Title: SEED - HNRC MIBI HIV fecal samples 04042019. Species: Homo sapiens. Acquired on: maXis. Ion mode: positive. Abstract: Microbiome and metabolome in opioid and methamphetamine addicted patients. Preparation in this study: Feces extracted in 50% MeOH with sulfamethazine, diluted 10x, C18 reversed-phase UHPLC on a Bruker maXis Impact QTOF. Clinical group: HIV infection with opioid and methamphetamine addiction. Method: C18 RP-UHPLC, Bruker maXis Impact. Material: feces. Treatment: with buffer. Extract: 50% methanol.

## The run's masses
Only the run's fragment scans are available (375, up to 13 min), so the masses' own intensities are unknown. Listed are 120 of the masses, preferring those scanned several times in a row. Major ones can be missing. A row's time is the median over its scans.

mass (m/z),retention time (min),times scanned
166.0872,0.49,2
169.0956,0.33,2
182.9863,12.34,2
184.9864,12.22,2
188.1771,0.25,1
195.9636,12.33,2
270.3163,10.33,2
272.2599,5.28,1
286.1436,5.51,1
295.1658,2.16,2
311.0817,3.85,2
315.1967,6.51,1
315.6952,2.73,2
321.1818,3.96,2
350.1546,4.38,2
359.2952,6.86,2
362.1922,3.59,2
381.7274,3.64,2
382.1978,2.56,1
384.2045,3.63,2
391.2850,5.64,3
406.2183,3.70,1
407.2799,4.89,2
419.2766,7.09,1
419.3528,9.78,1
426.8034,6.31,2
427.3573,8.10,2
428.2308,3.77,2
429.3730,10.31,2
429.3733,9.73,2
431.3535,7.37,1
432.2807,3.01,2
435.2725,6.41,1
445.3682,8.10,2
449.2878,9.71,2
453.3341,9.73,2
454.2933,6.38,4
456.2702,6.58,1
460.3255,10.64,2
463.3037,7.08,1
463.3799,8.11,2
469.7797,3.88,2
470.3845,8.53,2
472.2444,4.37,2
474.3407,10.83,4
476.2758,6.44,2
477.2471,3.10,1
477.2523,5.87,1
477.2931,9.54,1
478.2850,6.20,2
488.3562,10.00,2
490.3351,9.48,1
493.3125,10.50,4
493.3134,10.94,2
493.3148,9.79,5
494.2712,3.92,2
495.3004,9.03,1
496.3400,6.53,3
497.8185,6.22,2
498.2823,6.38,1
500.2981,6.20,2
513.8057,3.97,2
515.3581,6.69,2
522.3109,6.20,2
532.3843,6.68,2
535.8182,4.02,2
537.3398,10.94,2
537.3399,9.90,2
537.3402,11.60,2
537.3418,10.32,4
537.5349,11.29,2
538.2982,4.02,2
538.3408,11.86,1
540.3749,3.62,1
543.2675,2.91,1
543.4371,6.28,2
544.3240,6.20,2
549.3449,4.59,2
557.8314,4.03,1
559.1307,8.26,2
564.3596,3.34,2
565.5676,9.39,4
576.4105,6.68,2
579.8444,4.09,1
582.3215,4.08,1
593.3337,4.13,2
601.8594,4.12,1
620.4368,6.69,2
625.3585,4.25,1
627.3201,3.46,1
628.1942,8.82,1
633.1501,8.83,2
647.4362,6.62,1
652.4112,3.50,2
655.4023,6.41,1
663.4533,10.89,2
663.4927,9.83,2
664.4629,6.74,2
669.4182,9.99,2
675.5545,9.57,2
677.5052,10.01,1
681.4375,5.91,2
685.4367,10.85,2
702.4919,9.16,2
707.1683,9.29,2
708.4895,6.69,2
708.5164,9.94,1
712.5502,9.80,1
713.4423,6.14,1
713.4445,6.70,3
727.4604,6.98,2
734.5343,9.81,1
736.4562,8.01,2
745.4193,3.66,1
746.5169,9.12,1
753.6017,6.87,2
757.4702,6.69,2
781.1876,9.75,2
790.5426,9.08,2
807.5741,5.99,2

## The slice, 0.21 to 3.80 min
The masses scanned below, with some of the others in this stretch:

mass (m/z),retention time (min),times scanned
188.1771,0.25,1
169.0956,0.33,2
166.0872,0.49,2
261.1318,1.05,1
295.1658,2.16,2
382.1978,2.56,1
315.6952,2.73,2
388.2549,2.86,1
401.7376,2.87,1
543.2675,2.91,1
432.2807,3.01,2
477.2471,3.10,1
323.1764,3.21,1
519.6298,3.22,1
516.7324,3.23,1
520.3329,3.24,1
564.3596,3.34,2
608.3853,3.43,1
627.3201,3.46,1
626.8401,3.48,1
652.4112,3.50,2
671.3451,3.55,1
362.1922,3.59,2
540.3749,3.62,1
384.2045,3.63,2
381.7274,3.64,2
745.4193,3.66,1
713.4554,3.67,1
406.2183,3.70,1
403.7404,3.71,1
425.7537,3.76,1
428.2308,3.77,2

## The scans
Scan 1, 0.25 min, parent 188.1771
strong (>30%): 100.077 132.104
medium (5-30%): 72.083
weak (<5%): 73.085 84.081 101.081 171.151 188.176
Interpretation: Ion formula probably C9H22N3O+. This scan alone may not settle the call. Some main peaks are unassigned, so the spectrum may be mixed.

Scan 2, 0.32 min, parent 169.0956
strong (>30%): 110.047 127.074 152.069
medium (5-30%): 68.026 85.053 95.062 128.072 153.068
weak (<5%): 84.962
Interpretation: [M+H]+ of C4H8N8; best candidate, uncertain: 2-(4,6-diamino-1,3,5-triazin-2-yl)guanidine, NC(N)=Nc1nc(N)nc(N)n1.
Chance of each structure for C4H8N8 [M+H]+:
  2-(4,6-diamino-1,3,5-triazin-2-yl)guanidine, NC(N)=Nc1nc(N)nc(N)n1, p=0.67
  something else, p=0.33

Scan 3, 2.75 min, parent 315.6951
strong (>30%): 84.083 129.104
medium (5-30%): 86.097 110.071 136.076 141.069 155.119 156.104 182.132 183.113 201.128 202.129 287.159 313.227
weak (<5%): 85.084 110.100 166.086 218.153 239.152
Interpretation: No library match. No formula scored well. Fragments with one fitting formula: 110.071 C5H8N3+, 86.097 C5H12N+.

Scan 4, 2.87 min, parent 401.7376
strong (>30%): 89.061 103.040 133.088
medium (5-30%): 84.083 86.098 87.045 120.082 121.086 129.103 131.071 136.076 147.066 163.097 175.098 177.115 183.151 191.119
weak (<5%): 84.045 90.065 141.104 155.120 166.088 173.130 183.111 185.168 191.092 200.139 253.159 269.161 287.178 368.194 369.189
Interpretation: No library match. No formula scored well. Fragments with one fitting formula: 129.103 C6H13N2O+, 103.040 C4H7O3+, 89.061 C4H9O2+, 87.045 C4H7O2+, 86.098 C5H12N+.

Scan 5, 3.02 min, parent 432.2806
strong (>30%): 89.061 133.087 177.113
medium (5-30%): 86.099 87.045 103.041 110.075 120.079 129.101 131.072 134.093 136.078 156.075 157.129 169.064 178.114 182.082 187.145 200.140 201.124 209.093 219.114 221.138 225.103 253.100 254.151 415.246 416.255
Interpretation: Ion formula probably C18H42NO10+.

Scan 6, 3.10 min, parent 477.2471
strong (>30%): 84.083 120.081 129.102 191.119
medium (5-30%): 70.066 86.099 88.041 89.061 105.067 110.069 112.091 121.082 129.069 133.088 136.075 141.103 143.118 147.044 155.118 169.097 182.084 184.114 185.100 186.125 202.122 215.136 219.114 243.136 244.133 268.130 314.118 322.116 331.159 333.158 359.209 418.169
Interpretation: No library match. No formula scored well. Fragments with one fitting formula: 120.081 C8H10N+, 89.061 C4H9O2+, 70.066 C4H8N+.

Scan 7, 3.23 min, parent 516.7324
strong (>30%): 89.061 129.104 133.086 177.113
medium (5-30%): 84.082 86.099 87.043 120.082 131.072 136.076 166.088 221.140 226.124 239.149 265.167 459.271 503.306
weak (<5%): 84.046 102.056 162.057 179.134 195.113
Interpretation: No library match. No formula scored well. Fragments with one fitting formula: 129.104 C6H13N2O+, 120.082 C8H10N+, 89.061 C4H9O2+.

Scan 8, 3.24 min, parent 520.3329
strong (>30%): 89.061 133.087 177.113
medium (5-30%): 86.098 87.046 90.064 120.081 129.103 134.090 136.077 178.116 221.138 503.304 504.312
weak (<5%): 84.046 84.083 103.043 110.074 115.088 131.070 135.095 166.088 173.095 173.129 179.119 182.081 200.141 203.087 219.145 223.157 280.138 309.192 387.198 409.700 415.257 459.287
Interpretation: Likely undecaethylene glycol, OCCOCCOCCOCCOCCOCCOCCOCCOCCOCCOCCO (C22H46O12, [M+NH4]+). This scan alone may not settle the call.
Peak formulas, by exact mass:
  89.061 C4H9O2+ from *CCOCCO
  133.087 C6H13O3+ from *CCOCCOCCO
  177.113 C8H17O4+ from *CCOCCOCCOCCO
Chance of each structure for C22H46O12 [M+NH4]+:
  undecaethylene glycol, OCCOCCOCCOCCOCCOCCOCCOCCOCCOCCOCCO, p=0.76
  CCOC(O)COCCOCCOCCOCCOCCOCCOCCOCCOCCO, p=0.06
  something else, p=0.18

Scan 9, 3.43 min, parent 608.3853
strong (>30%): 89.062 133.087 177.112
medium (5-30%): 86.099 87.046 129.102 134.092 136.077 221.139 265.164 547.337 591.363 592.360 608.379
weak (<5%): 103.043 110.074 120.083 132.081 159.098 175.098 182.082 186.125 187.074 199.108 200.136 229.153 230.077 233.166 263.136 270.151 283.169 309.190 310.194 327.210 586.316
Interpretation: The ion is C26H58NO14+. This scan alone may not settle the call.

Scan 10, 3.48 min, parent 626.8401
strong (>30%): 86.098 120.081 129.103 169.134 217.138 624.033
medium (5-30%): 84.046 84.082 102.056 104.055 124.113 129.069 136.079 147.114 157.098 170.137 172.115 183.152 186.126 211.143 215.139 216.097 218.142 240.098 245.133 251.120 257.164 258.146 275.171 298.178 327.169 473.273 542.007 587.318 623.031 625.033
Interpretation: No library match. No formula scored well. Fragments with one fitting formula: 147.114 C6H15N2O2+, 129.103 C6H13N2O+, 124.113 C8H14N+, 102.056 C4H8NO2+, 86.098 C5H12N+, 84.082 C5H10N+, 84.046 C4H6NO+.

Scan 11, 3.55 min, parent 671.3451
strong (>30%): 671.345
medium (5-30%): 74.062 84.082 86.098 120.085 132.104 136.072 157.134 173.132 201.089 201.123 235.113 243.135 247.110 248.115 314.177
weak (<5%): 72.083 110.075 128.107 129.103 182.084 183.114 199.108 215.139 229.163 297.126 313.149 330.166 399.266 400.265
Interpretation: Ion formula probably C38H47N4O7+.
Peak formulas, by exact mass:
  84.082 C5H10N+
  129.103 C6H13N2O+
  136.072 C3H10N3O3+
  157.134 C8H17N2O+
  183.114 C9H15N2O2+
  199.108 C9H15N2O3+
  201.089 C8H13N2O4+
  235.113 C17H15O+
  243.135 C11H19N2O4+
  247.110 C13H15N2O3+
  297.126 C17H17N2O3+
  313.149 C22H19NO+•
  314.177 C19H24NO3+
  399.266 C24H35N2O3+
  400.265 C28H34NO+
  671.345 C38H47N4O7+ precursor

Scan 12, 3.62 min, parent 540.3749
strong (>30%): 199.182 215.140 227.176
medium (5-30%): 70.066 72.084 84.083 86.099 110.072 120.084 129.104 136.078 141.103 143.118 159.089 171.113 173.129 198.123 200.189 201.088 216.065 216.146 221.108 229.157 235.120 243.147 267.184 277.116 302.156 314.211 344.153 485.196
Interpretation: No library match. No formula scored well. Fragments with one fitting formula: 129.104 C6H13N2O+, 110.072 C5H8N3+, 70.066 C4H8N+.

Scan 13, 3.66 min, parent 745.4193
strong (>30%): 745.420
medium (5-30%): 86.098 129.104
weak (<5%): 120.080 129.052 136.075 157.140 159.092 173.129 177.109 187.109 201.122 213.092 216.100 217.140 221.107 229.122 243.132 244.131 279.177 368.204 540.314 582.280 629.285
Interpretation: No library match. No formula scored well. Fragments with one fitting formula: 159.092 C10H11N2+, 129.104 C6H13N2O+.

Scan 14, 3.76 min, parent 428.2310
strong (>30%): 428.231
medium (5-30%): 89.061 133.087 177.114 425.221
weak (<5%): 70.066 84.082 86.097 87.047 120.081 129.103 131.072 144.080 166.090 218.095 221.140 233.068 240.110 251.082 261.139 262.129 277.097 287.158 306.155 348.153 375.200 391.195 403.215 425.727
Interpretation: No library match. No formula scored well. Fragments with one fitting formula: 133.087 C6H13O3+, 129.103 C6H13N2O+, 120.081 C8H10N+, 89.061 C4H9O2+, 86.097 C5H12N+, 70.066 C4H8N+.

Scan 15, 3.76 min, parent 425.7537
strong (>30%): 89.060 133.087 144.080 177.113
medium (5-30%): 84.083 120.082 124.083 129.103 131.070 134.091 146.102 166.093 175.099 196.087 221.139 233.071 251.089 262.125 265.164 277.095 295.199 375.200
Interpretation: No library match. No formula scored well. Fragments with one fitting formula: 133.087 C6H13O3+, 120.082 C8H10N+, 89.060 C4H9O2+.

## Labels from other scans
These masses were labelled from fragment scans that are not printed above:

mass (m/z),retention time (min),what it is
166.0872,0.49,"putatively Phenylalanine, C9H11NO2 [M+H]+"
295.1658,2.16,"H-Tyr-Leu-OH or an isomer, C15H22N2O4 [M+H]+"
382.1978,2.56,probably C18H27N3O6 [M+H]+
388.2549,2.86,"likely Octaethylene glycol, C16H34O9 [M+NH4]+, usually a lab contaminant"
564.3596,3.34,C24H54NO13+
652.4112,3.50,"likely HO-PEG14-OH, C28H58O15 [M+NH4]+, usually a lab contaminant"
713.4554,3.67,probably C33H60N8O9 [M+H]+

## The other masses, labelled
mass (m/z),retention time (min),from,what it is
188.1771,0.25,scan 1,tentatively C9H22N3O+ (the spectrum may be mixed)
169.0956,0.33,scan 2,"tentatively 2-(4,6-diamino-1,3,5-triazin-2-yl)guanidine, C4H8N8 [M+H]+"
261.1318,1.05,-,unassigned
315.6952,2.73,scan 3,unassigned
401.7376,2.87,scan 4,unassigned
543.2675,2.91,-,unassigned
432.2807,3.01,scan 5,tentatively C18H42NO10+
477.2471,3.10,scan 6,unassigned
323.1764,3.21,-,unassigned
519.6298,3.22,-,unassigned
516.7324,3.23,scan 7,unassigned
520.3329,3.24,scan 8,"likely undecaethylene glycol, C22H46O12 [M+NH4]+, usually a lab contaminant"
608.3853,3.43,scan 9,probably C26H58NO14+
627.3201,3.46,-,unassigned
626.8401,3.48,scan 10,unassigned
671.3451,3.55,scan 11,tentatively C38H47N4O7+
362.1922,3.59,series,"likely an ethoxylated polymer, one of a series with steps of C2H4O"
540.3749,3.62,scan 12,unassigned
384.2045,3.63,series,"likely an ethoxylated polymer, one of a series with steps of C2H4O"
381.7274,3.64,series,"likely an ethoxylated polymer, one of a series with steps of C2H4O"
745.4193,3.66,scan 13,unassigned
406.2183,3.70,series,"likely an ethoxylated polymer, one of a series with steps of C2H4O"
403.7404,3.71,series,"likely an ethoxylated polymer, one of a series with steps of C2H4O"
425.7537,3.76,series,"likely an ethoxylated polymer, one of a series with steps of C2H4O"
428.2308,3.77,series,"likely an ethoxylated polymer, one of a series with steps of C2H4O"